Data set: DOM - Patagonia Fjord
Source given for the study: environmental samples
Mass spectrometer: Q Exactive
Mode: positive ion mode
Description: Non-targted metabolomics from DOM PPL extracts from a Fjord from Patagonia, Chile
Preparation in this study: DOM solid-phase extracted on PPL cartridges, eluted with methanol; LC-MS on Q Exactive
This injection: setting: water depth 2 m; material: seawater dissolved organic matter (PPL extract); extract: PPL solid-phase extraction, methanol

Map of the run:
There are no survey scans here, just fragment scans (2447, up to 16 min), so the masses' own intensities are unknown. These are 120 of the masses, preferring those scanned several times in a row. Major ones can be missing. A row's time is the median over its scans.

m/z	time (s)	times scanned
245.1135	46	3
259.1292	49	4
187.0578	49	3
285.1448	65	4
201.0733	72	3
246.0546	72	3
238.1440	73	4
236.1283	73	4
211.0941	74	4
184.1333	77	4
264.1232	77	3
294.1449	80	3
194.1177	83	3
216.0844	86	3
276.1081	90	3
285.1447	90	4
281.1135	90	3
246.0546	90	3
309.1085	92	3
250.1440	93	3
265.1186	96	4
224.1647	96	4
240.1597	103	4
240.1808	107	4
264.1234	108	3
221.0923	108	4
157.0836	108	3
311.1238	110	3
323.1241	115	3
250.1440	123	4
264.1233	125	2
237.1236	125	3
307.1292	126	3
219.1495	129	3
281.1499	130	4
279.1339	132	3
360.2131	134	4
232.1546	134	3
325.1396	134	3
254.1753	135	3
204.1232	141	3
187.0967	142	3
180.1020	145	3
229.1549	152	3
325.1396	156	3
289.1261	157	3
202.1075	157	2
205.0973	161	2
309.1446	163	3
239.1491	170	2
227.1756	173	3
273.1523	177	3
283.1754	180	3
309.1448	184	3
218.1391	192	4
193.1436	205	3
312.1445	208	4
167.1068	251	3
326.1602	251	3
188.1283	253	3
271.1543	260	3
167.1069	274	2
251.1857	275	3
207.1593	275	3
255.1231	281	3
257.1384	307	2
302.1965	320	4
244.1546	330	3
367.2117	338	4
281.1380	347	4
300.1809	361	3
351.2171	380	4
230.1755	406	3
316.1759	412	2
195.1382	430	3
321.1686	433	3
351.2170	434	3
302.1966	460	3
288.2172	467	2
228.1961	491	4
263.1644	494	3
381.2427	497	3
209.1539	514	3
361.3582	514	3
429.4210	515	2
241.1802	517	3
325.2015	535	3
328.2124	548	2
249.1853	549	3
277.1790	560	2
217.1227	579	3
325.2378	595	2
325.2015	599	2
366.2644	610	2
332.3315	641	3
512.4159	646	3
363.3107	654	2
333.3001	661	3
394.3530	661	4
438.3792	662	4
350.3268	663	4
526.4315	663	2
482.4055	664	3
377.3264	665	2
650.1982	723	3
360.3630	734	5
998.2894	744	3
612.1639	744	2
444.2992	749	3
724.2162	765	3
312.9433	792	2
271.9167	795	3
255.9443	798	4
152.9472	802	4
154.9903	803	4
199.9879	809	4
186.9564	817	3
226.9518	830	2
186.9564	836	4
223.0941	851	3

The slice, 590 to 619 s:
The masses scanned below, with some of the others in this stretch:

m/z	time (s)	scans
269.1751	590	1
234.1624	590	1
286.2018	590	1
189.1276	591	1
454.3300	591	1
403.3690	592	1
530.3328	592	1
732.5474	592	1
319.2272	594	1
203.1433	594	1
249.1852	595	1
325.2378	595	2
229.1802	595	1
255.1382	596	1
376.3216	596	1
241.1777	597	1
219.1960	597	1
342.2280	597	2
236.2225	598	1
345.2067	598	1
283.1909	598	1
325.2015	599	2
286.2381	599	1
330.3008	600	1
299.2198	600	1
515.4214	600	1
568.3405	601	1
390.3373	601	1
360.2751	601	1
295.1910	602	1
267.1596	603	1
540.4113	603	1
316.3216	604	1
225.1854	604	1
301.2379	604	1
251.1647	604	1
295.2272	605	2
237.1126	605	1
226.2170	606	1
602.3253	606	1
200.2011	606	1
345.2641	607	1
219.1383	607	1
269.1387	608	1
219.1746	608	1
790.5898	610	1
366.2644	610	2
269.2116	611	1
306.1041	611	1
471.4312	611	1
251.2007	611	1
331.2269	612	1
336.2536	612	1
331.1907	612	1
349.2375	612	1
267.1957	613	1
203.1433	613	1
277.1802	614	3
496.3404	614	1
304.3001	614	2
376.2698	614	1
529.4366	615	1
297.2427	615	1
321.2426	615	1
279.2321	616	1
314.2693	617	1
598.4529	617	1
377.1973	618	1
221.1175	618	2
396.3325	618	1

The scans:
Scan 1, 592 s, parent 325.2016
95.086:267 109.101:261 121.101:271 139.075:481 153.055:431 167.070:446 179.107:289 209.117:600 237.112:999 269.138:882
Tentative composition C18H29O5+.
Annotated peaks: 269.138: C14H21O5+; 237.112: C13H17O4+; 209.117: C12H17O3+; 179.107: C11H15O2+; 167.070: C9H11O3+; 153.055: C8H9O3+; 139.075: C8H11O2+; 109.101: C8H13+; 95.086: C7H11+

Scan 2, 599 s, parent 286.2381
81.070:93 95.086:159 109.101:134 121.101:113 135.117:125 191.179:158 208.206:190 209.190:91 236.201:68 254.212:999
Likely formula C16H31NO3 ([M+H]+, ion C16H32NO3+).
Annotated peaks: 254.212: C15H28NO2+; 236.201: C15H26NO+; 209.190: C14H25O+; 208.206: C14H26N+; 191.179: C14H23+; 135.117: C10H15+; 109.101: C8H13+; 95.086: C7H11+; 81.070: C6H9+

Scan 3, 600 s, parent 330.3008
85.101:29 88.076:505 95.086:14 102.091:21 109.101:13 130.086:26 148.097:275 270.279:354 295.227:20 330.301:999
Ion formula C19H40NO3+; adduct and structure open.
Annotated peaks: 330.301: C19H40NO3+ (precursor); 270.279: C17H36NO+; 148.097: C6H14NO3+; 130.086: C6H12NO2+; 102.091: C5H12NO+; 88.076: C4H10NO+; 85.101: C6H13+

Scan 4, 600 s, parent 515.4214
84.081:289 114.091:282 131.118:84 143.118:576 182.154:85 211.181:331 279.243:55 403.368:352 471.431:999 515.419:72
Likely formula C32H54N2O3 ([M+H]+, ion C32H55N2O3+).
Annotated peaks: 515.419: C32H55N2O3+ (precursor); 471.431: C31H55N2O+; 403.368: C26H47N2O+; 279.243: C17H31N2O+; 211.181: C12H23N2O+; 182.154: C11H20NO+; 143.118: C7H15N2O+; 131.118: C6H15N2O+; 114.091: C6H12NO+; 84.081: C5H10N+

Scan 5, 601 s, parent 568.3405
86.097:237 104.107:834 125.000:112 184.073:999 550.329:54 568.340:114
LPC 22:6, C30H50NO7P, [M+H]+; lysophosphatidylcholine by its class-specific fragments.
Annotated peaks: 568.340: C30H51NO7P+ (precursor); 550.329: C30H49NO6P+; 184.073: C5H15NO4P+; 125.000: C2H6O4P+; 104.107: C5H14NO+; 86.097: C5H12N+

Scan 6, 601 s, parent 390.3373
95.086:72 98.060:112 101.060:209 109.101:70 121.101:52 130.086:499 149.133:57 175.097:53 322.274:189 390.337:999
Likely formula C25H43NO2 ([M+H]+, ion C25H44NO2+).
Annotated peaks: 390.337: C25H44NO2+ (precursor); 322.274: C20H36NO2+; 149.133: C11H17+; 130.086: C6H12NO2+; 109.101: C8H13+; 101.060: C5H9O2+; 98.060: C5H8NO+; 95.086: C7H11+

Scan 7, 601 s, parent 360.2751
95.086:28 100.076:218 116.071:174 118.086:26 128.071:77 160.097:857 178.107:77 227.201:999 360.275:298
Ion formula C19H38NO5+; adduct and structure open.
Annotated peaks: 360.275: C19H38NO5+ (precursor); 227.201: C14H27O2+; 178.107: C7H16NO4+; 160.097: C7H14NO3+; 128.071: C6H10NO2+; 116.071: C5H10NO2+; 100.076: C5H10NO+

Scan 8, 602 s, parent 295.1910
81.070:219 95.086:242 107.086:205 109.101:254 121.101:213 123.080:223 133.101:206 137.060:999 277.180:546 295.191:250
Ion formula C17H27O4+; adduct and structure open.
Annotated peaks: 295.191: C17H27O4+ (precursor); 277.180: C17H25O3+; 137.060: C8H9O2+; 109.101: C8H13+; 107.086: C8H11+; 95.086: C7H11+; 81.070: C6H9+

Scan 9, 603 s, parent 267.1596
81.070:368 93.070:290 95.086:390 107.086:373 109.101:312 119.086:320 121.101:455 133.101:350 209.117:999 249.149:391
Ion formula C15H23O4+; adduct and structure open.
Annotated peaks: 249.149: C15H21O3+; 209.117: C12H17O3+; 119.086: C9H11+; 109.101: C8H13+; 107.086: C8H11+; 95.086: C7H11+; 93.070: C7H9+; 81.070: C6H9+

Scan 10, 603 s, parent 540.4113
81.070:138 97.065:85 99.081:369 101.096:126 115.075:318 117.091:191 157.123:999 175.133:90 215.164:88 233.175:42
Likely formula C27H54O9 ([M+NH4]+, ion C27H58NO9+). Likely class: Organooxygen compounds.
Possible structures for C27H54O9 [M+NH4]+ (probability): 20% C=CCOCC(C)OCC(C)OCC(C)OCC(C)OCC(C)OCC(C)OCC(C)OCC(C)O (in silico); 80% not listed
Annotated peaks: 233.175: C12H25O4+; 215.164: C12H23O3+; 175.133: C9H19O3+; 157.123: C9H17O2+; 117.091: C6H13O2+; 115.075: C6H11O2+; 101.096: C6H13O+; 99.081: C6H11O+; 97.065: C6H9O+; 81.070: C6H9+

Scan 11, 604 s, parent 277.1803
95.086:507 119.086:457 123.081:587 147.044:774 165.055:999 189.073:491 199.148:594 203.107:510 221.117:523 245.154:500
Ion formula C17H25O3+; adduct and structure open.
Annotated peaks: 245.154: C16H21O2+; 221.117: C13H17O3+; 203.107: C13H15O2+; 199.148: C15H19+; 165.055: C9H9O3+; 147.044: C9H7O2+; 119.086: C9H11+; 95.086: C7H11+

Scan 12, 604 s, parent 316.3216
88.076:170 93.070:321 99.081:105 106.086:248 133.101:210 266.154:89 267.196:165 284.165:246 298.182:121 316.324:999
Low-mass fragments fit 106.086 C4H12NO2+, 99.081 C6H11O+, 93.070 C7H9+, 88.076 C4H10NO+.

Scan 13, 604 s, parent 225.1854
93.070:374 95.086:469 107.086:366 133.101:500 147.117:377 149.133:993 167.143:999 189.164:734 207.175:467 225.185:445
Ion formula C14H25O2+; adduct and structure open.
Annotated peaks: 225.185: C14H25O2+ (precursor); 207.175: C14H23O+; 189.164: C14H21+; 167.143: C11H19O+; 149.133: C11H17+; 147.117: C11H15+; 107.086: C8H11+; 95.086: C7H11+; 93.070: C7H9+

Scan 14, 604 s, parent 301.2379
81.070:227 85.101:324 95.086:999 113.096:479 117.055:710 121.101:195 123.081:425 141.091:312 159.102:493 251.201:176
Likely formula C17H32O4 ([M+H]+, ion C17H33O4+).
Annotated peaks: 251.201: C16H27O2+; 159.102: C8H15O3+; 141.091: C8H13O2+; 117.055: C5H9O3+; 113.096: C7H13O+; 95.086: C7H11+; 85.101: C6H13+; 81.070: C6H9+

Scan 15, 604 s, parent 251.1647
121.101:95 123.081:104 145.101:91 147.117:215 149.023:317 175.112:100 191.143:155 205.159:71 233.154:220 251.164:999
Likely formula C15H22O3 ([M+H]+, ion C15H23O3+).
Annotated peaks: 251.164: C15H23O3+ (precursor); 233.154: C15H21O2+; 205.159: C14H21O+; 191.143: C13H19O+; 175.112: C12H15O+; 147.117: C11H15+; 145.101: C11H13+

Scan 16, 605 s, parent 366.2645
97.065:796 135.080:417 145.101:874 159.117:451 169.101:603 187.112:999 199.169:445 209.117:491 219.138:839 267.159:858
Ion formula C21H36NO4+; adduct and structure open.
Annotated peaks: 267.159: C15H23O4+; 219.138: C14H19O2+; 209.117: C12H17O3+; 199.169: C12H23O2+; 187.112: C13H15O+; 169.101: C13H13+; 159.117: C12H15+; 145.101: C11H13+; 135.080: C9H11O+; 97.065: C6H9O+

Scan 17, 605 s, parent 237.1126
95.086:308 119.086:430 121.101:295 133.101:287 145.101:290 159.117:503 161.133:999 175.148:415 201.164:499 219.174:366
Ion formula C13H17O4+; adduct and structure open.
Annotated peaks: 159.117: C12H15+; 145.101: C11H13+; 119.086: C9H11+; 95.086: C7H11+

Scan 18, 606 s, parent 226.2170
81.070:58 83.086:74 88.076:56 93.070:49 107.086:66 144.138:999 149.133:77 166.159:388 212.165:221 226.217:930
Likely formula C14H27NO ([M+H]+, ion C14H28NO+).
Possible structures for C14H27NO [M+H]+ (probability): 20% N-cyclohexyloctanamide, CCCCCCCC(=O)NC1CCCCC1; 80% not listed
Annotated peaks: 226.217: C14H28NO+ (precursor); 166.159: C11H20N+; 149.133: C11H17+; 144.138: C8H18NO+; 107.086: C8H11+; 93.070: C7H9+; 88.076: C4H10NO+; 83.086: C6H11+; 81.070: C6H9+

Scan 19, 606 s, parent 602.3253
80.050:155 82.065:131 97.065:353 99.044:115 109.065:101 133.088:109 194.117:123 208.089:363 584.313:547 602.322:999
Ranked ion formulas (unconfirmed): C33H49NO7P+ 0.82. The first would be C33H48NO7P as [M+H]+. If C33H49NO7P+: assigned product ions: 584.313 C33H47NO6P+, 194.117 C11H16NO2+, 109.065 C7H9O+, 99.044 C5H7O2+, 97.065 C6H9O+, 82.065 C5H8N+, 80.050 C5H6N+. Neutral losses: H2O to 584.313.

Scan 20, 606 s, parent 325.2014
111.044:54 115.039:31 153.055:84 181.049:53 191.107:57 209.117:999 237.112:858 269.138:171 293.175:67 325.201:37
Tentative composition C18H29O5+.
Annotated peaks: 325.201: C18H29O5+ (precursor); 293.175: C17H25O4+; 269.138: C14H21O5+; 237.112: C13H17O4+; 209.117: C12H17O3+; 191.107: C12H15O2+; 181.049: C9H9O4+; 153.055: C8H9O3+; 111.044: C6H7O2+

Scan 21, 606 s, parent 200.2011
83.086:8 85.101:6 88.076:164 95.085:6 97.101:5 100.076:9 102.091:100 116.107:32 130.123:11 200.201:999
[M+H]+ of C12H25NO; probably Dodecanamide, CCCCCCCCCCCC(N)=O or a near isomer. Likely class: Fatty Acyls.
Annotated peaks: 200.201: C12H26NO+ (precursor); 130.123: C7H16NO+; 116.107: C6H14NO+; 102.091: C5H12NO+; 100.076: C5H10NO+; 88.076: C4H10NO+; 83.086: C6H11+

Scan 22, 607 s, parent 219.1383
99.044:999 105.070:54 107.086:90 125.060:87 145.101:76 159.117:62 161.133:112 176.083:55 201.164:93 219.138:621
Ion formula C14H19O2+; adduct and structure open.
Annotated peaks: 219.138: C14H19O2+ (precursor); 161.133: C12H17+; 159.117: C12H15+; 145.101: C11H13+; 125.060: C7H9O2+; 107.086: C8H11+; 105.070: C8H9+; 99.044: C5H7O2+

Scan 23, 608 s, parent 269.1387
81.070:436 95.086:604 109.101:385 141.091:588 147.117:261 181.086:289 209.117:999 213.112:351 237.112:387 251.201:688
Likely formula C14H20O5 ([M+H]+, ion C14H21O5+).
Annotated peaks: 237.112: C13H17O4+; 213.112: C11H17O4+; 209.117: C12H17O3+; 181.086: C10H13O3+; 147.117: C11H15+; 141.091: C8H13O2+; 109.101: C8H13+; 95.086: C7H11+; 81.070: C6H9+

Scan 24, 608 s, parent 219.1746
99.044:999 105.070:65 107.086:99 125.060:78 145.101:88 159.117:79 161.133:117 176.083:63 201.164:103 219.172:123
Ion formula C15H23O+; adduct and structure open.

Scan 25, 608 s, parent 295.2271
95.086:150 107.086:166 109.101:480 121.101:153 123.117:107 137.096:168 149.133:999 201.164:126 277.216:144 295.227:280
Ion formula C18H31O3+; adduct and structure open.
Annotated peaks: 295.227: C18H31O3+ (precursor); 277.216: C18H29O2+; 201.164: C15H21+; 149.133: C11H17+; 137.096: C9H13O+; 123.117: C9H15+; 109.101: C8H13+; 107.086: C8H11+; 95.086: C7H11+

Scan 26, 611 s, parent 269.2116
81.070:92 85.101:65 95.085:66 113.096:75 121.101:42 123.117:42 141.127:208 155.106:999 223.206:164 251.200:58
Ion formula C16H29O3+; adduct and structure open.
Annotated peaks: 251.200: C16H27O2+; 223.206: C15H27O+; 155.106: C9H15O2+; 141.127: C9H17O+; 123.117: C9H15+; 113.096: C7H13O+; 95.085: C7H11+; 85.101: C6H13+; 81.070: C6H9+

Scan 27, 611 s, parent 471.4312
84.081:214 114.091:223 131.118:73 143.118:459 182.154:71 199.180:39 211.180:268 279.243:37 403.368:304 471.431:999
Likely formula C31H54N2O ([M+H]+, ion C31H55N2O+).
Annotated peaks: 471.431: C31H55N2O+ (precursor); 403.368: C26H47N2O+; 279.243: C17H31N2O+; 211.180: C12H23N2O+; 199.180: C11H23N2O+; 182.154: C11H20NO+; 143.118: C7H15N2O+; 131.118: C6H15N2O+; 114.091: C6H12NO+; 84.081: C5H10N+

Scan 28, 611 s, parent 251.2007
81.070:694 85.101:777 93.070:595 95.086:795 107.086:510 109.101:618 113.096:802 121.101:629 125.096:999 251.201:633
Ion formula C16H27O2+; adduct and structure open.
Annotated peaks: 251.201: C16H27O2+ (precursor); 125.096: C8H13O+; 113.096: C7H13O+; 109.101: C8H13+; 107.086: C8H11+; 95.086: C7H11+; 93.070: C7H9+; 85.101: C6H13+; 81.070: C6H9+

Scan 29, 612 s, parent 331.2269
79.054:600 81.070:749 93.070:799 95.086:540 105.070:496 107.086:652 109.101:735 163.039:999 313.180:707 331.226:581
Level 3: related to the [M+H]+ ion of Norethandrolone, CCC1(O)CCC2C3CCC4=CC(=O)CCC4C3CCC21C, with +CO (+27.9949 Da). (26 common, 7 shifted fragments) That gives C21H30O3 ([M+H]+). Treat the relationship as a lead only.
Annotated peaks: 331.226: C21H31O3+ (precursor); 109.101: C8H13+; 107.086: C8H11+; 105.070: C8H9+; 95.086: C7H11+; 93.070: C7H9+; 81.070: C6H9+; 79.054: C6H7+

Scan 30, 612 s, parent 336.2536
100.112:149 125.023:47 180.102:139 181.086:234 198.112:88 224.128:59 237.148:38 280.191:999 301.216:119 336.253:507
Ion formula C20H34NO3+; adduct and structure open.
Annotated peaks: 336.253: C20H34NO3+ (precursor); 301.216: C20H29O2+; 280.191: C16H26NO3+; 224.128: C12H18NO3+; 198.112: C10H16NO3+; 181.086: C10H13O3+; 180.102: C10H14NO2+; 125.023: C6H5O3+; 100.112: C6H14N+

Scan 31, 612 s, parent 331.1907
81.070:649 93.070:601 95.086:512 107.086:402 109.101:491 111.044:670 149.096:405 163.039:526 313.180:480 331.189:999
Ion formula C20H27O4+; adduct and structure open.
Annotated peaks: 331.189: C20H27O4+ (precursor); 313.180: C20H25O3+; 163.039: C9H7O3+; 149.096: C10H13O+; 111.044: C6H7O2+; 109.101: C8H13+; 107.086: C8H11+; 95.086: C7H11+; 93.070: C7H9+; 81.070: C6H9+

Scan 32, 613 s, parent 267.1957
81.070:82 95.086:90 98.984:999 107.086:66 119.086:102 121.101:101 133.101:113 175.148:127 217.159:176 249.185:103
Likely formula C16H26O3 ([M+H]+, ion C16H27O3+). Much of the strong signal is not assigned to this ion.

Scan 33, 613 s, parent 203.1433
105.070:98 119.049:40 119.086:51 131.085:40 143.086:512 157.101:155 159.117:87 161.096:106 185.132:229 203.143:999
Ion formula C14H19O+; adduct and structure open.
Annotated peaks: 203.143: C14H19O+ (precursor); 185.132: C14H17+; 161.096: C11H13O+; 159.117: C12H15+; 157.101: C12H13+; 143.086: C11H11+; 131.085: C10H11+; 119.086: C9H11+; 119.049: C8H7O+; 105.070: C8H9+

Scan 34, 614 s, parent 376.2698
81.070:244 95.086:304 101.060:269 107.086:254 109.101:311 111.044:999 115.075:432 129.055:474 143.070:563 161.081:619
Likely formula C19H34O6 ([M+NH4]+, ion C19H38NO6+).
Annotated peaks: 161.081: C7H13O4+; 143.070: C7H11O3+; 129.055: C6H9O3+; 115.075: C6H11O2+; 111.044: C6H7O2+; 109.101: C8H13+; 107.086: C8H11+; 101.060: C5H9O2+; 95.086: C7H11+; 81.070: C6H9+

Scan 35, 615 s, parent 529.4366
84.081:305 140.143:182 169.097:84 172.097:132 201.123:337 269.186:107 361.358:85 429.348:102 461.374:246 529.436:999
Likely formula C33H56N2O3 ([M+H]+, ion C33H57N2O3+). Likely class: Prenol lipids.
Annotated peaks: 529.436: C33H57N2O3+ (precursor); 461.374: C28H49N2O3+; 429.348: C27H45N2O2+; 361.358: C24H45N2+; 269.186: C14H25N2O3+; 201.123: C9H17N2O3+; 172.097: C8H14NO3+; 169.097: C8H13N2O2+; 140.143: C9H18N+; 84.081: C5H10N+

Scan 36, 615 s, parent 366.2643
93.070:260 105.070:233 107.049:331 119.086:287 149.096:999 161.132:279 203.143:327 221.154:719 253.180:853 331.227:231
Ion formula C21H36NO4+; adduct and structure open.
Annotated peaks: 331.227: C21H31O3+; 253.180: C15H25O3+; 221.154: C14H21O2+; 203.143: C14H19O+; 161.132: C12H17+; 149.096: C10H13O+; 119.086: C9H11+; 107.049: C7H7O+; 105.070: C8H9+; 93.070: C7H9+

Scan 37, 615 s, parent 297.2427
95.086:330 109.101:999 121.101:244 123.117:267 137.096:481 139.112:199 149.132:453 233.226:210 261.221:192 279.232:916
Ion formula C18H33O3+; adduct and structure open.
Annotated peaks: 279.232: C18H31O2+; 261.221: C18H29O+; 233.226: C17H29+; 149.132: C11H17+; 139.112: C9H15O+; 137.096: C9H13O+; 123.117: C9H15+; 109.101: C8H13+; 95.086: C7H11+

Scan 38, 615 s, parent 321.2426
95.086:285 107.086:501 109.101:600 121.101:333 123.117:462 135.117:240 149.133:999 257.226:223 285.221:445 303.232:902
Likely formula C20H32O3 ([M+H]+, ion C20H33O3+).
Annotated peaks: 303.232: C20H31O2+; 285.221: C20H29O+; 257.226: C19H29+; 149.133: C11H17+; 135.117: C10H15+; 123.117: C9H15+; 109.101: C8H13+; 107.086: C8H11+; 95.086: C7H11+

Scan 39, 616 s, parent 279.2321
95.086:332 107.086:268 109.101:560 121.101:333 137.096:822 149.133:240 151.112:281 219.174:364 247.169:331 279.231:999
Ion formula C18H31O2+; adduct and structure open.
Annotated peaks: 279.231: C18H31O2+ (precursor); 219.174: C15H23O+; 151.112: C10H15O+; 149.133: C11H17+; 137.096: C9H13O+; 109.101: C8H13+; 107.086: C8H11+; 95.086: C7H11+

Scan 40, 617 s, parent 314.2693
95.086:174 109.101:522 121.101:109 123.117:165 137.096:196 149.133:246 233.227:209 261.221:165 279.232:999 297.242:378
Ion formula C18H36NO3+; adduct and structure open.
Annotated peaks: 297.242: C18H33O3+; 279.232: C18H31O2+; 261.221: C18H29O+; 233.227: C17H29+; 149.133: C11H17+; 137.096: C9H13O+; 123.117: C9H15+; 109.101: C8H13+; 95.086: C7H11+

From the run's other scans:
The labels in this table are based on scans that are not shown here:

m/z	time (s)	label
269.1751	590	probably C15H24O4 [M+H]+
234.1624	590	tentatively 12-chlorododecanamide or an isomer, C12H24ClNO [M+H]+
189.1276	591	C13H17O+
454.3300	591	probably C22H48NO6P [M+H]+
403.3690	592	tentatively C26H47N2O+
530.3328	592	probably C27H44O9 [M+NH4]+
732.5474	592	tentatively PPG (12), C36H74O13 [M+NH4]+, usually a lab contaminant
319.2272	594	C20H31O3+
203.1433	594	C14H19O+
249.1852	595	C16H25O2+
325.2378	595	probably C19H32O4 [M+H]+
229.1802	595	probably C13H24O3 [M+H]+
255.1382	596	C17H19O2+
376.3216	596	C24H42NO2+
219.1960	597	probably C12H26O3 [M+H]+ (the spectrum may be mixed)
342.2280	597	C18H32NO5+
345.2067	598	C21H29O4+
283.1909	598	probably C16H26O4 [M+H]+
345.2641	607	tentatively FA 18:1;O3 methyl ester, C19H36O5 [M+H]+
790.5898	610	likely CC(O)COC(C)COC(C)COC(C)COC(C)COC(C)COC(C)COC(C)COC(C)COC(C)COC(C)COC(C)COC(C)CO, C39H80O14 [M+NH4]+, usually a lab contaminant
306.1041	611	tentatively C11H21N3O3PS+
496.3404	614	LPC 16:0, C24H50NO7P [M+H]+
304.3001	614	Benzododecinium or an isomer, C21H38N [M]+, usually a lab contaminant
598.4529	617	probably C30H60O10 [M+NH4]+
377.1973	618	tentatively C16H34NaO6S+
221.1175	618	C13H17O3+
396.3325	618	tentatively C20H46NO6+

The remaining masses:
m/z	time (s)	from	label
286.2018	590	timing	probably [M+NH4]+ of the molecule that gives 269.1751 (C15H24O4)
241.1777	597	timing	probably [M+Na]+ of the molecule that gives 219.1960 (C12H26O3)
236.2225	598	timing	probably [M+NH4]+ of the molecule that gives 219.1960 (C12H26O3)
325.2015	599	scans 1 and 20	tentatively C18H29O5+
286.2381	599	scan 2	probably C16H31NO3 [M+H]+
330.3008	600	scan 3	C19H40NO3+
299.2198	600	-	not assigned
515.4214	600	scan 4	probably C32H54N2O3 [M+H]+
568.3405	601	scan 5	LPC 22:6, C30H50NO7P [M+H]+
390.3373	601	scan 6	probably C25H43NO2 [M+H]+
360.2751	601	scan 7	C19H38NO5+
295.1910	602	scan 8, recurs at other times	C17H27O4+ (perhaps background, or a peak's tail)
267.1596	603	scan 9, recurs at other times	C15H23O4+ (perhaps background, or a peak's tail)
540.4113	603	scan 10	probably C27H54O9 [M+NH4]+
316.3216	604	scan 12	not assigned
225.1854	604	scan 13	C14H25O2+
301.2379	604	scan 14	probably C17H32O4 [M+H]+
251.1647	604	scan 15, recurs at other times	probably C15H22O3 [M+H]+ (perhaps background, or a peak's tail)
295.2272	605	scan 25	C18H31O3+
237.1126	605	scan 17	C13H17O4+
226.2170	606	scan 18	probably C14H27NO [M+H]+
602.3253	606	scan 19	not assigned
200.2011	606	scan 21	likely Dodecanamide or an isomer, C12H25NO [M+H]+, usually a lab contaminant
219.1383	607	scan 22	C14H19O2+
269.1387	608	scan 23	probably C14H20O5 [M+H]+
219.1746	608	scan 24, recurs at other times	probably C15H23O+ (perhaps background, or a peak's tail)
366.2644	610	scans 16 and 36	C21H36NO4+
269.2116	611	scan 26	C16H29O3+
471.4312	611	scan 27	probably C31H54N2O [M+H]+
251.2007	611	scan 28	C16H27O2+
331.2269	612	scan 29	probably C21H30O3 [M+H]+
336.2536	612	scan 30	C20H34NO3+
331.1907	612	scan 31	C20H27O4+
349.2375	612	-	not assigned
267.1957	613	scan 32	probably C16H26O3 [M+H]+ (the spectrum may be mixed)
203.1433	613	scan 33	C14H19O+
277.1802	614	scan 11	C17H25O3+
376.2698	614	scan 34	probably C19H34O6 [M+NH4]+
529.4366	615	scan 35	probably C33H56N2O3 [M+H]+
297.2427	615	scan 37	C18H33O3+
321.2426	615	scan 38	probably C20H32O3 [M+H]+
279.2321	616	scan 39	C18H31O2+
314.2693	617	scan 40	C18H36NO3+

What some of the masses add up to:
- At 590 s, 2 masses probably come from one molecule, C15H24O4: 269.1751 [M+H]+ and 286.2018 [M+NH4]+.
- At 597 s, 3 masses probably come from one molecule, C12H26O3: 219.1960 [M+H]+, 241.1777 [M+Na]+ and 236.2225 [M+NH4]+.